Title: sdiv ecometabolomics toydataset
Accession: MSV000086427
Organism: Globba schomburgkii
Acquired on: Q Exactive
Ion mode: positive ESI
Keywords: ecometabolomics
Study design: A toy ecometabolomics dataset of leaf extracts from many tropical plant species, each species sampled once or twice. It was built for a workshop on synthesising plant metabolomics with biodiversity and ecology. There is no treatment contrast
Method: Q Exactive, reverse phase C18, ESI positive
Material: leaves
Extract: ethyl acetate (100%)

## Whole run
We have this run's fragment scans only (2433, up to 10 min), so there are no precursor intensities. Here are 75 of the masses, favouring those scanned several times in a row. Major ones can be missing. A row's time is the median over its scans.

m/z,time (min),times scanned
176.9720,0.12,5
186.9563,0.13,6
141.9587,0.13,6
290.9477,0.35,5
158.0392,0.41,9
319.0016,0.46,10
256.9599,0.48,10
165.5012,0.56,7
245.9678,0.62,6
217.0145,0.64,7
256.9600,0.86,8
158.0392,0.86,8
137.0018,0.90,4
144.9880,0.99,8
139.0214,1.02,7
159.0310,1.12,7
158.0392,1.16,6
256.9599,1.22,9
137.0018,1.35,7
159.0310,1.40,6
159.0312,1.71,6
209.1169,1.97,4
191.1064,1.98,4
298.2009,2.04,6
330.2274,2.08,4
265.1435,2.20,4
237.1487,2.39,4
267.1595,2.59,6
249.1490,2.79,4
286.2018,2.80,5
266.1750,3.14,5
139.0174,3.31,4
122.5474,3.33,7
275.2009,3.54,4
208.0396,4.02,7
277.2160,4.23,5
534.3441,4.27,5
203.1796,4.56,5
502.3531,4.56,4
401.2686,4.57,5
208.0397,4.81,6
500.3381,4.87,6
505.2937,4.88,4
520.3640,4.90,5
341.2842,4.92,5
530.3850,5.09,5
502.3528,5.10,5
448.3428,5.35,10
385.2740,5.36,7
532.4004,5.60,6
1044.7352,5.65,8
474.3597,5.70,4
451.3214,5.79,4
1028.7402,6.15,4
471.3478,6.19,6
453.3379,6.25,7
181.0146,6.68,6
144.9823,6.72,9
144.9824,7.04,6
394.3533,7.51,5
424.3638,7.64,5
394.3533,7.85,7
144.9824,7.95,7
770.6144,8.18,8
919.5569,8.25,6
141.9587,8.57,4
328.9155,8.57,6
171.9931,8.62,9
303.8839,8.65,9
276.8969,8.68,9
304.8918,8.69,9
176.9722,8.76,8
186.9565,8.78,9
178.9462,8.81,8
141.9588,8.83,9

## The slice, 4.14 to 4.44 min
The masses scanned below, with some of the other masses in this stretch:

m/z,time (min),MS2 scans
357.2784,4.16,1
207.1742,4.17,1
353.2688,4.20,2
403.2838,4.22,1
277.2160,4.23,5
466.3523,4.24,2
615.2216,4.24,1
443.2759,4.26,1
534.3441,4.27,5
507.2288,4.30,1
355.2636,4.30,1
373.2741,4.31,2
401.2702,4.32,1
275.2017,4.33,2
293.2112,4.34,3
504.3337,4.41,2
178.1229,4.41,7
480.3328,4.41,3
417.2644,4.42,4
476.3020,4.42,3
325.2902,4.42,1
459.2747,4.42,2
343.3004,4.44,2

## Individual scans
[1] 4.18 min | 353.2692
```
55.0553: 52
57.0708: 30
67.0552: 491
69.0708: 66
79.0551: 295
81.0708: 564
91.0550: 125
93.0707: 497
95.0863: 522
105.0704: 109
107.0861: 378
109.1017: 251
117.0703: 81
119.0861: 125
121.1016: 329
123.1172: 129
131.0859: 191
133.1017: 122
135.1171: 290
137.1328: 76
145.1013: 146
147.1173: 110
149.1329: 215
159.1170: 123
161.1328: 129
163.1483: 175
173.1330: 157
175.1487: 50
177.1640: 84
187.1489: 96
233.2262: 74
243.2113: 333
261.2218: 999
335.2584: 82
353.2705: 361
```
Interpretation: A weak lead: MG 18:3, C21H36O4, [M+H]+.
Annotated peaks:
m/z 353.2705 C21H37O4+ precursor
m/z 335.2584 C21H35O3+ (loss of H2O)
m/z 261.2218 C18H29O+ (loss of C3H8O3)
m/z 243.2113 C18H27+
m/z 233.2262 C17H29+
m/z 187.1489 C14H19+
m/z 177.1640 C13H21+
m/z 175.1487 C13H19+
m/z 173.1330 C13H17+
m/z 163.1483 C12H19+
m/z 161.1328 C12H17+
m/z 159.1170 C12H15+
m/z 149.1329 C11H17+
m/z 147.1173 C11H15+
m/z 145.1013 C11H13+
m/z 137.1328 C10H17+
m/z 135.1171 C10H15+
m/z 133.1017 C10H13+
m/z 131.0859 C10H11+
m/z 123.1172 C9H15+
m/z 121.1016 C9H13+
m/z 119.0861 C9H11+
m/z 117.0703 C9H9+
m/z 109.1017 C8H13+
m/z 107.0861 C8H11+
m/z 105.0704 C8H9+
m/z 95.0863 C7H11+
m/z 93.0707 C7H9+
m/z 91.0550 C7H7+
m/z 81.0708 C6H9+
m/z 79.0551 C6H7+
m/z 69.0708 C5H9+
m/z 67.0552 C5H7+
m/z 55.0553 C4H7+

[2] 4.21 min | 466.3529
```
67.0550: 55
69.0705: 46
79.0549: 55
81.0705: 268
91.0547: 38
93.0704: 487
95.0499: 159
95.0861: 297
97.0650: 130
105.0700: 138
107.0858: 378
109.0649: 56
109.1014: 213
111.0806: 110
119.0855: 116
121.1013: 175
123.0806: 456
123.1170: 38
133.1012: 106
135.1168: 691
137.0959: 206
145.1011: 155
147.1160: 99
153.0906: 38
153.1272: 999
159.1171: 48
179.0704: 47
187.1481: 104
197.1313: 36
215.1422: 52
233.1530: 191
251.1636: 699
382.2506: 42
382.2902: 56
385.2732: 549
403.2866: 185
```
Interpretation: Ion C27H48NO5+, likely [M+NH4]+ of C27H44O5; structure open.
Annotated peaks:
m/z 403.2866 C25H39O4+
m/z 385.2732 C25H37O3+
m/z 251.1636 C15H23O3+
m/z 233.1530 C15H21O2+
m/z 215.1422 C15H19O+
m/z 187.1481 C14H19+
m/z 179.0704 C10H11O3+
m/z 159.1171 C12H15+
m/z 153.1272 C10H17O+
m/z 147.1160 C11H15+
m/z 145.1011 C11H13+
m/z 137.0959 C9H13O+
m/z 135.1168 C10H15+
m/z 133.1012 C10H13+
m/z 123.0806 C8H11O+
m/z 121.1013 C9H13+
m/z 119.0855 C9H11+
m/z 111.0806 C7H11O+
m/z 109.1014 C8H13+
m/z 109.0649 C7H9O+
m/z 107.0858 C8H11+
m/z 105.0700 C8H9+
m/z 97.0650 C6H9O+
m/z 95.0861 C7H11+
m/z 95.0499 C6H7O+
m/z 93.0704 C7H9+
m/z 81.0705 C6H9+
m/z 79.0549 C6H7+
m/z 69.0705 C5H9+
m/z 67.0550 C5H7+

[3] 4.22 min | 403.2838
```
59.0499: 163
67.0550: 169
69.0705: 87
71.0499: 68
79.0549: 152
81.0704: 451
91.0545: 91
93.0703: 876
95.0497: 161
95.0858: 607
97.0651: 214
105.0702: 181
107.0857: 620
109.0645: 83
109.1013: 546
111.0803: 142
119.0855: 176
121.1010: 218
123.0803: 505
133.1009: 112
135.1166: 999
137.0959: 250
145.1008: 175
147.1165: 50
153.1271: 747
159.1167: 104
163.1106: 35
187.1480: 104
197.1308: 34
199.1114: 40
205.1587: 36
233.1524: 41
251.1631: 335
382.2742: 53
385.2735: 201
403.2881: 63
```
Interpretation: Ion formula C25H39O4+; adduct and structure open.
Annotated peaks:
m/z 403.2881 C25H39O4+ precursor
m/z 385.2735 C25H37O3+ (loss of H2O)
m/z 251.1631 C15H23O3+
m/z 233.1524 C15H21O2+
m/z 187.1480 C14H19+
m/z 159.1167 C12H15+
m/z 153.1271 C10H17O+
m/z 147.1165 C11H15+
m/z 145.1008 C11H13+
m/z 137.0959 C9H13O+
m/z 135.1166 C10H15+
m/z 133.1009 C10H13+
m/z 123.0803 C8H11O+
m/z 121.1010 C9H13+
m/z 119.0855 C9H11+
m/z 111.0803 C7H11O+
m/z 109.1013 C8H13+
m/z 109.0645 C7H9O+
m/z 107.0857 C8H11+
m/z 105.0702 C8H9+
m/z 97.0651 C6H9O+
m/z 95.0858 C7H11+
m/z 95.0497 C6H7O+
m/z 93.0703 C7H9+
m/z 91.0545 C7H7+
m/z 81.0704 C6H9+
m/z 79.0549 C6H7+
m/z 71.0499 C4H7O+
m/z 69.0705 C5H9+
m/z 67.0550 C5H7+
m/z 59.0499 C3H7O+

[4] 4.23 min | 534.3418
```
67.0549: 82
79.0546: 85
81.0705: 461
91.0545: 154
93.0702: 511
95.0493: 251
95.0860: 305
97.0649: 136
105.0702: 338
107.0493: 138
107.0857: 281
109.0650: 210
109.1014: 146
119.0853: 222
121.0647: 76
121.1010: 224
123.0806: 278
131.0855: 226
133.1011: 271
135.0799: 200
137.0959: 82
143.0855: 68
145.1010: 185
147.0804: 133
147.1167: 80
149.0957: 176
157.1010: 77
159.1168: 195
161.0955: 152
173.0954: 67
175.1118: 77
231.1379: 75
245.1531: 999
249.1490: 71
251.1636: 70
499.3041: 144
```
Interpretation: Ion C30H48NO7+, likely [M+NH4]+ of C30H44O7; structure open.
Annotated peaks:
m/z 499.3041 C30H43O6+ (loss of H2O + NH3)
m/z 251.1636 C15H23O3+
m/z 249.1490 C15H21O3+
m/z 245.1531 C16H21O2+
m/z 231.1379 C15H19O2+
m/z 175.1118 C12H15O+
m/z 173.0954 C12H13O+
m/z 161.0955 C11H13O+
m/z 159.1168 C12H15+
m/z 157.1010 C12H13+
m/z 149.0957 C10H13O+
m/z 147.1167 C11H15+
m/z 147.0804 C10H11O+
m/z 145.1010 C11H13+
m/z 143.0855 C11H11+
m/z 137.0959 C9H13O+
m/z 135.0799 C9H11O+
m/z 133.1011 C10H13+
m/z 131.0855 C10H11+
m/z 123.0806 C8H11O+
m/z 121.1010 C9H13+
m/z 121.0647 C8H9O+
m/z 119.0853 C9H11+
m/z 109.1014 C8H13+
m/z 109.0650 C7H9O+
m/z 107.0857 C8H11+
m/z 107.0493 C7H7O+
m/z 105.0702 C8H9+
m/z 97.0649 C6H9O+
m/z 95.0860 C7H11+
m/z 95.0493 C6H7O+
m/z 93.0702 C7H9+
m/z 91.0545 C7H7+
m/z 81.0705 C6H9+
m/z 79.0546 C6H7+
m/z 67.0549 C5H7+

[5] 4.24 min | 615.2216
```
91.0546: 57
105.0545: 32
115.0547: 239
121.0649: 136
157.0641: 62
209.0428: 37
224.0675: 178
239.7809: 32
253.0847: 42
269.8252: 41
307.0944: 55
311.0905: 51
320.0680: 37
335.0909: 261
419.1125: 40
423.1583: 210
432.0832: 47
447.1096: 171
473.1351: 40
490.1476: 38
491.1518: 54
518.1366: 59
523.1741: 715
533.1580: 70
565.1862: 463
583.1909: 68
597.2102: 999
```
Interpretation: Ion C35H35O10+, likely [M+H]+ of C35H34O10; structure open.
Chance of each structure for C35H34O10 [M+H]+:
COC1=C(OC)C2(OC)c3c(O)c(OC)c4c(c3OC23OC(c2ccccc2)CC=C3C1=O)C(OC)CC(c1ccccc1)O4 (0.16)
Neocalycopterone, COC1=C(OC)C2(OC)c3c(OC)c(OC)c4c(c3OC23OC(c2ccccc2)CC=C3C1=O)C(O)CC(c1ccccc1)O4 (0.06)
something else (0.78)
Annotated peaks:
m/z 597.2102 C35H33O9+ (loss of H2O)
m/z 565.1862 C34H29O8+
m/z 533.1580 C33H25O7+
m/z 523.1741 C32H27O7+ (loss of C3H8O3)
m/z 447.1096 C25H19O8+
m/z 423.1583 C28H23O4+
m/z 335.0909 C20H15O5+
m/z 311.0905 C18H15O5+
m/z 253.0847 C16H13O3+
m/z 224.0675 C11H12O5+•
m/z 157.0641 C11H9O+
m/z 121.0649 C8H9O+
m/z 115.0547 C9H7+
m/z 91.0546 C7H7+

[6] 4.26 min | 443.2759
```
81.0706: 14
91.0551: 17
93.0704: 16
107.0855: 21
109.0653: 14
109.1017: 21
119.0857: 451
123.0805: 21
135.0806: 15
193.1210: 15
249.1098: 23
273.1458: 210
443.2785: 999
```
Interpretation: Fragments with one fitting formula: 119.0857 C9H11+. Ranked ion formulas (unconfirmed): C22H39N2O7+, score 0.23.

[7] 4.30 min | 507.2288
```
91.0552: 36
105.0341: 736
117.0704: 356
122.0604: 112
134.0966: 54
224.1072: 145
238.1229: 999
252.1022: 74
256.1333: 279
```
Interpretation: Level 2: Asperphenamate | C32H30N2O4 | [M+H]+ | O=C(NC(COC(=O)C(Cc1ccccc1)NC(=O)c1ccccc1)Cc1ccccc1)c1ccccc1. Belongs to Carboxylic acids and derivatives.
Annotated peaks:
m/z 256.1333 C16H18NO2+
m/z 252.1022 C16H14NO2+
m/z 238.1229 C16H16NO+ (piece *CC(Cc1ccccc1)NC(=O)c1ccccc1)
m/z 224.1072 C15H14NO+ (piece *C(Cc1ccccc1)NC(=O)c1ccccc1)
m/z 134.0966 C9H12N+
m/z 122.0604 C7H8NO+ (piece *NC(=O)c1ccccc1)
m/z 117.0704 C9H9+
m/z 105.0341 C7H5O+ benzoyl
m/z 91.0552 C7H7+ benzyl/tropylium

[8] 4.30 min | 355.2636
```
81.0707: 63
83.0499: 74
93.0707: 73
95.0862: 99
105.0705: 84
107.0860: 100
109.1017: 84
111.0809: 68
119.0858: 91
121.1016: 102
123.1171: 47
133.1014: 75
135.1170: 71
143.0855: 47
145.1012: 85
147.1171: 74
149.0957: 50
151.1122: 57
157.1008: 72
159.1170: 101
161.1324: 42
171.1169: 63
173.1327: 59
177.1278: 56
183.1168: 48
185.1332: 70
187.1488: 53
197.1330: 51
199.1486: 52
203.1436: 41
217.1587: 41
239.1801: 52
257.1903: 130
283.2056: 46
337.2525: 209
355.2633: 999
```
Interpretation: Ion formula C24H35O2+; adduct and structure open.
Annotated peaks:
m/z 355.2633 C24H35O2+ precursor
m/z 337.2525 C24H33O+ (loss of H2O)
m/z 283.2056 C20H27O+ (loss of C4H8O)
m/z 257.1903 C18H25O+ (loss of C6H10O)
m/z 239.1801 C18H23+
m/z 217.1587 C15H21O+
m/z 203.1436 C14H19O+
m/z 199.1486 C15H19+
m/z 197.1330 C15H17+
m/z 187.1488 C14H19+
m/z 185.1332 C14H17+
m/z 183.1168 C14H15+
m/z 177.1278 C12H17O+
m/z 173.1327 C13H17+
m/z 171.1169 C13H15+
m/z 161.1324 C12H17+
m/z 159.1170 C12H15+
m/z 157.1008 C12H13+
m/z 151.1122 C10H15O+
m/z 149.0957 C10H13O+
m/z 147.1171 C11H15+
m/z 145.1012 C11H13+
m/z 143.0855 C11H11+
m/z 135.1170 C10H15+
m/z 133.1014 C10H13+
m/z 123.1171 C9H15+
m/z 121.1016 C9H13+
m/z 119.0858 C9H11+
m/z 111.0809 C7H11O+
m/z 109.1017 C8H13+
m/z 107.0860 C8H11+
m/z 105.0705 C8H9+
m/z 95.0862 C7H11+
m/z 93.0707 C7H9+
m/z 83.0499 C5H7O+
m/z 81.0707 C6H9+

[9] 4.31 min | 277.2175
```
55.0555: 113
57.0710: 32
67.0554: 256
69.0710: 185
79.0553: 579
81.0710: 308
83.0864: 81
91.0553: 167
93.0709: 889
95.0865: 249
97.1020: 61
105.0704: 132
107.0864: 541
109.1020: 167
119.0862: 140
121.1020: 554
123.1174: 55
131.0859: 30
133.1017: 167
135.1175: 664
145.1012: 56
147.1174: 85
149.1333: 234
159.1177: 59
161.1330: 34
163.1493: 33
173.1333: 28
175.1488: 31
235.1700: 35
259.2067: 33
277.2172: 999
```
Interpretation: Ion formula C18H29O2+; adduct and structure open.
Annotated peaks:
m/z 277.2172 C18H29O2+ precursor
m/z 159.1177 C12H15+
m/z 149.1333 C11H17+
m/z 147.1174 C11H15+
m/z 145.1012 C11H13+
m/z 135.1175 C10H15+
m/z 133.1017 C10H13+
m/z 123.1174 C9H15+
m/z 121.1020 C9H13+
m/z 119.0862 C9H11+
m/z 109.1020 C8H13+
m/z 107.0864 C8H11+
m/z 105.0704 C8H9+
m/z 97.1020 C7H13+
m/z 95.0865 C7H11+
m/z 93.0709 C7H9+
m/z 91.0553 C7H7+
m/z 83.0864 C6H11+
m/z 81.0710 C6H9+
m/z 79.0553 C6H7+
m/z 69.0710 C5H9+
m/z 67.0554 C5H7+
m/z 55.0555 C4H7+

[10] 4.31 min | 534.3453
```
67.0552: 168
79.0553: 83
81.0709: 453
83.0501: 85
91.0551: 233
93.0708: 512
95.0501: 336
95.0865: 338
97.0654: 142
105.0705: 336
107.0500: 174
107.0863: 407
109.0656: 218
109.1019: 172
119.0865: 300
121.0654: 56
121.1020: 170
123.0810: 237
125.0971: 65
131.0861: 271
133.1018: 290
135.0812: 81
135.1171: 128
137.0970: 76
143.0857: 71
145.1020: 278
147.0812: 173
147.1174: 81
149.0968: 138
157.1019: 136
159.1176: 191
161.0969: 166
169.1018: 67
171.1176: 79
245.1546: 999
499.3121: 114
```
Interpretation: Ion C30H48NO7+, likely [M+NH4]+ of C30H44O7; structure open.
Annotated peaks:
m/z 245.1546 C16H21O2+
m/z 171.1176 C13H15+
m/z 169.1018 C13H13+
m/z 161.0969 C11H13O+
m/z 159.1176 C12H15+
m/z 157.1019 C12H13+
m/z 149.0968 C10H13O+
m/z 147.1174 C11H15+
m/z 147.0812 C10H11O+
m/z 145.1020 C11H13+
m/z 143.0857 C11H11+
m/z 137.0970 C9H13O+
m/z 135.1171 C10H15+
m/z 135.0812 C9H11O+
m/z 133.1018 C10H13+
m/z 131.0861 C10H11+
m/z 125.0971 C8H13O+
m/z 123.0810 C8H11O+
m/z 121.1020 C9H13+
m/z 121.0654 C8H9O+
m/z 119.0865 C9H11+
m/z 109.1019 C8H13+
m/z 109.0656 C7H9O+
m/z 107.0863 C8H11+
m/z 107.0500 C7H7O+
m/z 105.0705 C8H9+
m/z 97.0654 C6H9O+
m/z 95.0865 C7H11+
m/z 95.0501 C6H7O+
m/z 93.0708 C7H9+
m/z 91.0551 C7H7+
m/z 83.0501 C5H7O+
m/z 81.0709 C6H9+
m/z 79.0553 C6H7+
m/z 67.0552 C5H7+

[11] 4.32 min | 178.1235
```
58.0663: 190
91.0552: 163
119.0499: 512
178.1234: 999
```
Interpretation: Ion formula C11H16NO+; adduct and structure open. Class: Benzene and substituted derivatives.
Chance of each structure for C11H16NO [M]+:
(3-formylphenyl)methyl-trimethylazanium, C[N+](C)(C)Cc1cccc(C=O)c1 (0.34)
(2-formylphenyl)methyl-trimethylazanium, C[N+](C)(C)Cc1ccccc1C=O (0.27)
trimethyl(phenacyl)azanium, C[N+](C)(C)CC(=O)c1ccccc1 (0.16)
(4-formylphenyl)methyl-trimethylazanium, C[N+](C)(C)Cc1ccc(C=O)cc1 (0.04)
something else (0.19)
Annotated peaks:
m/z 178.1234 C11H16NO+ precursor
m/z 119.0499 C8H7O+ (loss of C3H9N)
m/z 91.0552 C7H7+ (loss of C4H9NO)
m/z 58.0663 C3H8N+

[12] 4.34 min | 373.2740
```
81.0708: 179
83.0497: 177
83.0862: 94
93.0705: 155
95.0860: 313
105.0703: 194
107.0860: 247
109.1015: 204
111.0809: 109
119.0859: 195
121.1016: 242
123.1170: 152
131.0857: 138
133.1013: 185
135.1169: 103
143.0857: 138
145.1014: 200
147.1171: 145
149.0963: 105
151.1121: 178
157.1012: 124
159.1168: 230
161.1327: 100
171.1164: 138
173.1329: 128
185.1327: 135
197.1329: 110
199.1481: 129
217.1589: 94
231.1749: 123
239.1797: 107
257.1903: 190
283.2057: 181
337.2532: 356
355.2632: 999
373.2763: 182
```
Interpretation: Ion formula C24H37O3+; adduct and structure open.
Annotated peaks:
m/z 373.2763 C24H37O3+ precursor
m/z 355.2632 C24H35O2+ (loss of H2O)
m/z 337.2532 C24H33O+ (loss of 2 H2O)
m/z 283.2057 C20H27O+ (loss of C4H10O2)
m/z 257.1903 C18H25O+
m/z 239.1797 C18H23+
m/z 231.1749 C16H23O+
m/z 217.1589 C15H21O+
m/z 199.1481 C15H19+
m/z 197.1329 C15H17+
m/z 185.1327 C14H17+
m/z 173.1329 C13H17+
m/z 171.1164 C13H15+
m/z 161.1327 C12H17+
m/z 159.1168 C12H15+
m/z 157.1012 C12H13+
m/z 151.1121 C10H15O+
m/z 149.0963 C10H13O+
m/z 147.1171 C11H15+
m/z 145.1014 C11H13+
m/z 143.0857 C11H11+
m/z 135.1169 C10H15+
m/z 133.1013 C10H13+
m/z 131.0857 C10H11+
m/z 123.1170 C9H15+
m/z 121.1016 C9H13+
m/z 119.0859 C9H11+
m/z 111.0809 C7H11O+
m/z 109.1015 C8H13+
m/z 107.0860 C8H11+
m/z 105.0703 C8H9+
m/z 95.0860 C7H11+
m/z 93.0705 C7H9+
m/z 83.0862 C6H11+
m/z 83.0497 C5H7O+
m/z 81.0708 C6H9+

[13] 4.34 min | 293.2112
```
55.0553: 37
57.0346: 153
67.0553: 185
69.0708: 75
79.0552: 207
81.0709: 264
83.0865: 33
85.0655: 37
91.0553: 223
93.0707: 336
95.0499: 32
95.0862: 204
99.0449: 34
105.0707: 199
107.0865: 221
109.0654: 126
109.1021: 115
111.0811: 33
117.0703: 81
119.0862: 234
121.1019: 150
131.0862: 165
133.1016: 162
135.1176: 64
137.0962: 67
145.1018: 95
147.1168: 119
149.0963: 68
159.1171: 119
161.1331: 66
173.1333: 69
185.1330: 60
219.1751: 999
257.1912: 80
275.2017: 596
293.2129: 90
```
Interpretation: Ion formula C18H29O3+; adduct and structure open.
Annotated peaks:
m/z 293.2129 C18H29O3+ precursor
m/z 275.2017 C18H27O2+ (loss of H2O)
m/z 257.1912 C18H25O+ (loss of 2 H2O)
m/z 219.1751 C15H23O+ (loss of C3H6O2)
m/z 173.1333 C13H17+
m/z 161.1331 C12H17+
m/z 159.1171 C12H15+
m/z 149.0963 C10H13O+
m/z 147.1168 C11H15+
m/z 145.1018 C11H13+
m/z 137.0962 C9H13O+
m/z 135.1176 C10H15+
m/z 133.1016 C10H13+
m/z 131.0862 C10H11+
m/z 121.1019 C9H13+
m/z 119.0862 C9H11+
m/z 117.0703 C9H9+
m/z 109.1021 C8H13+
m/z 109.0654 C7H9O+
m/z 107.0865 C8H11+
m/z 105.0707 C8H9+
m/z 95.0862 C7H11+
m/z 93.0707 C7H9+
m/z 91.0553 C7H7+
m/z 81.0709 C6H9+
m/z 79.0552 C6H7+
m/z 69.0708 C5H9+
m/z 67.0553 C5H7+
m/z 57.0346 C3H5O+

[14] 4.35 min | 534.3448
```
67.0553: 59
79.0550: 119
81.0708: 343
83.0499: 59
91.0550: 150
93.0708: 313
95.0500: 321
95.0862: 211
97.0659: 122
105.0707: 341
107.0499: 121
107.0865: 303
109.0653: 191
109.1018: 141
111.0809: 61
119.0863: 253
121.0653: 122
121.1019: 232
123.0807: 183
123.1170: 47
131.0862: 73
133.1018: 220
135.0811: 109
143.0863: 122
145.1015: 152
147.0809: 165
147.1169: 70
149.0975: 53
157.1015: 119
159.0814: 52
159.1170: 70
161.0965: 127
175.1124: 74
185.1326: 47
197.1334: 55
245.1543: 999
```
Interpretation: Ion C30H48NO7+, likely [M+NH4]+ of C30H44O7; structure open.
Annotated peaks:
m/z 245.1543 C16H21O2+
m/z 197.1334 C15H17+
m/z 185.1326 C14H17+
m/z 175.1124 C12H15O+
m/z 161.0965 C11H13O+
m/z 159.1170 C12H15+
m/z 159.0814 C11H11O+
m/z 157.1015 C12H13+
m/z 149.0975 C10H13O+
m/z 147.1169 C11H15+
m/z 147.0809 C10H11O+
m/z 145.1015 C11H13+
m/z 143.0863 C11H11+
m/z 135.0811 C9H11O+
m/z 133.1018 C10H13+
m/z 131.0862 C10H11+
m/z 123.1170 C9H15+
m/z 123.0807 C8H11O+
m/z 121.1019 C9H13+
m/z 121.0653 C8H9O+
m/z 119.0863 C9H11+
m/z 111.0809 C7H11O+
m/z 109.1018 C8H13+
m/z 109.0653 C7H9O+
m/z 107.0865 C8H11+
m/z 107.0499 C7H7O+
m/z 105.0707 C8H9+
m/z 97.0659 C6H9O+
m/z 95.0862 C7H11+
m/z 95.0500 C6H7O+
m/z 93.0708 C7H9+
m/z 91.0550 C7H7+
m/z 83.0499 C5H7O+
m/z 81.0708 C6H9+
m/z 79.0550 C6H7+
m/z 67.0553 C5H7+

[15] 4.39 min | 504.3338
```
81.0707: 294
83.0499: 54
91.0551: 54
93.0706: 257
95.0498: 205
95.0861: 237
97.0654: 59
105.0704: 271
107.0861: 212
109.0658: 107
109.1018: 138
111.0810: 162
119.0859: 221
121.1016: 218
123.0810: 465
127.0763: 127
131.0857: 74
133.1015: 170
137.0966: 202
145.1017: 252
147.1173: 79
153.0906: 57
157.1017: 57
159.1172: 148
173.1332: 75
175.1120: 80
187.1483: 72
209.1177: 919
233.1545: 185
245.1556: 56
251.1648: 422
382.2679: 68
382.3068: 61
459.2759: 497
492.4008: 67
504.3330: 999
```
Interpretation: Ion formula probably C29H46NO6+.
Annotated peaks:
m/z 504.3330 C29H46NO6+ precursor
m/z 459.2759 C27H39O6+ (loss of C2H7N)
m/z 251.1648 C15H23O3+
m/z 245.1556 C16H21O2+
m/z 233.1545 C15H21O2+
m/z 209.1177 C12H17O3+
m/z 187.1483 C14H19+
m/z 175.1120 C12H15O+
m/z 173.1332 C13H17+
m/z 159.1172 C12H15+
m/z 157.1017 C12H13+
m/z 153.0906 C9H13O2+
m/z 147.1173 C11H15+
m/z 145.1017 C11H13+
m/z 137.0966 C9H13O+
m/z 133.1015 C10H13+
m/z 131.0857 C10H11+
m/z 127.0763 C7H11O2+
m/z 123.0810 C8H11O+
m/z 121.1016 C9H13+
m/z 119.0859 C9H11+
m/z 111.0810 C7H11O+
m/z 109.1018 C8H13+
m/z 109.0658 C7H9O+
m/z 107.0861 C8H11+
m/z 105.0704 C8H9+
m/z 97.0654 C6H9O+
m/z 95.0861 C7H11+
m/z 95.0498 C6H7O+
m/z 93.0706 C7H9+
m/z 91.0551 C7H7+
m/z 83.0499 C5H7O+
m/z 81.0707 C6H9+

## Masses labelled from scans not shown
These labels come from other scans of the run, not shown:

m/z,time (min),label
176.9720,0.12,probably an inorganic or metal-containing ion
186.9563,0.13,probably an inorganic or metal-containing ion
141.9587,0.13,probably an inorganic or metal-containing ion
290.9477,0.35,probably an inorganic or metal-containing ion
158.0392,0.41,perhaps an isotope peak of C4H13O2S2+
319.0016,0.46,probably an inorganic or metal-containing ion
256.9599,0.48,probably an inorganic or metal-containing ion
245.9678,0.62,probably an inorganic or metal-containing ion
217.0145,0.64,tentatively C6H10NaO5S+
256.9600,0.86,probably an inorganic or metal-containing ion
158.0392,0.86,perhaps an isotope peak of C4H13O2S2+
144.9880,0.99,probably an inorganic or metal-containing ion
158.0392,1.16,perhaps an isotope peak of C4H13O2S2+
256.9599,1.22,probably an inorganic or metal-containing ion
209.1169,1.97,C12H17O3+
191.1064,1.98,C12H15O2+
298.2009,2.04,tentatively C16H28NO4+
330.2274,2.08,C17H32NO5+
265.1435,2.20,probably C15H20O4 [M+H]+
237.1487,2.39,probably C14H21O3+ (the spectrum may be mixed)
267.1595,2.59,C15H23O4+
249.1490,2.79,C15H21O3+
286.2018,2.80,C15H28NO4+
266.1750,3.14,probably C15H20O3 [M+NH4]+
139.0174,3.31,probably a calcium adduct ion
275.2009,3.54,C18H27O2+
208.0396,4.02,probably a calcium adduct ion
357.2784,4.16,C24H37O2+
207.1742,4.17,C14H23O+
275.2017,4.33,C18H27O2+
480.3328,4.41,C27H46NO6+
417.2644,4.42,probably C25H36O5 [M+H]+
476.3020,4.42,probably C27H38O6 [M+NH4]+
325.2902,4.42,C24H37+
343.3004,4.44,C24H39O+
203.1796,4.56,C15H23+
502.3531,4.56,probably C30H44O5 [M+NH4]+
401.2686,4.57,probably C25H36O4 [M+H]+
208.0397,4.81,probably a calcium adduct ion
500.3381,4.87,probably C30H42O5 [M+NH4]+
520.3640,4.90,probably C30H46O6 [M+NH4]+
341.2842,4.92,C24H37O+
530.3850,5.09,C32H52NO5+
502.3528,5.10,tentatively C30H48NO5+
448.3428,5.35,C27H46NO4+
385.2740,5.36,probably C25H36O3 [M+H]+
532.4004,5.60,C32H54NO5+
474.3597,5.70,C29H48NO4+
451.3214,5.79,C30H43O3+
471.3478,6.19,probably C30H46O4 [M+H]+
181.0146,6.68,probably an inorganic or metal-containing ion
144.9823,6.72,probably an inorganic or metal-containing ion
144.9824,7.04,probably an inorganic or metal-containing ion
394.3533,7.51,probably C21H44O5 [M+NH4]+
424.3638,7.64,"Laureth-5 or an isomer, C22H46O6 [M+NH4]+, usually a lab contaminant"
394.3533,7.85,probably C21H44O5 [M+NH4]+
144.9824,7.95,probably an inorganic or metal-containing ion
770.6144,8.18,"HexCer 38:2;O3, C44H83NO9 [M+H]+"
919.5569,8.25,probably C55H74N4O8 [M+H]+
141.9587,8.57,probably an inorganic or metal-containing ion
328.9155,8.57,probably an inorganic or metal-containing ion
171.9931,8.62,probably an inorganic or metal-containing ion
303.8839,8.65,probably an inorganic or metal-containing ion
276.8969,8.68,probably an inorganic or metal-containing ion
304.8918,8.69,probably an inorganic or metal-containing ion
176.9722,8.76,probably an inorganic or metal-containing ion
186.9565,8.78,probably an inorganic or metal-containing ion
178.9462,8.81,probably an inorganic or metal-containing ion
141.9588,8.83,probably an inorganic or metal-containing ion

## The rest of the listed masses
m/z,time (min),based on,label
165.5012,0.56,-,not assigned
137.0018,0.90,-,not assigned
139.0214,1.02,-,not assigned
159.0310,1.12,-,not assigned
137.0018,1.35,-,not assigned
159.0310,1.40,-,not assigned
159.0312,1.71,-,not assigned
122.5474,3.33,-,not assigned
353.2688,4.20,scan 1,"tentatively MG 18:3, C21H36O4 [M+H]+"
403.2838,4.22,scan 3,C25H39O4+
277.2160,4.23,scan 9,C18H29O2+
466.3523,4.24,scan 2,probably C27H44O5 [M+NH4]+
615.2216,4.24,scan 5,probably C35H34O10 [M+H]+
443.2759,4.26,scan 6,not assigned
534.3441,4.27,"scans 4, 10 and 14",probably C30H44O7 [M+NH4]+
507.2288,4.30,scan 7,"putatively Asperphenamate, C32H30N2O4 [M+H]+"
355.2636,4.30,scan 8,C24H35O2+
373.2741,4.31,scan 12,C24H37O3+
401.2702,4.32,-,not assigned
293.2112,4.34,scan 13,C18H29O3+
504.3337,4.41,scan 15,tentatively C29H46NO6+
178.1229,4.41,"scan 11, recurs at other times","C11H16NO+ (perhaps background, or a peak's tail)"
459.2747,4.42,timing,probably [M+H]+ of the molecule that gives 476.3020 (C27H38O6)
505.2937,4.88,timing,probably [M+Na]+ of the molecule that gives 500.3381 (C30H42O5)
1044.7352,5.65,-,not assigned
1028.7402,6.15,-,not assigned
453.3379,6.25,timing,probably [M+H-H2O]+ of the molecule that gives 471.3478 (C30H46O4)

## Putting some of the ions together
- At 4.42 min, 2 masses probably come from one molecule, C27H38O6: 476.3020 [M+NH4]+ and 459.2747 [M+H]+.
- At 4.87 min, 2 masses probably come from one molecule, C30H42O5: 500.3381 [M+NH4]+ and 505.2937 [M+Na]+.
- At 6.19 min, 2 masses probably come from one molecule, C30H46O4: 471.3478 [M+H]+ and 453.3379 [M+H-H2O]+.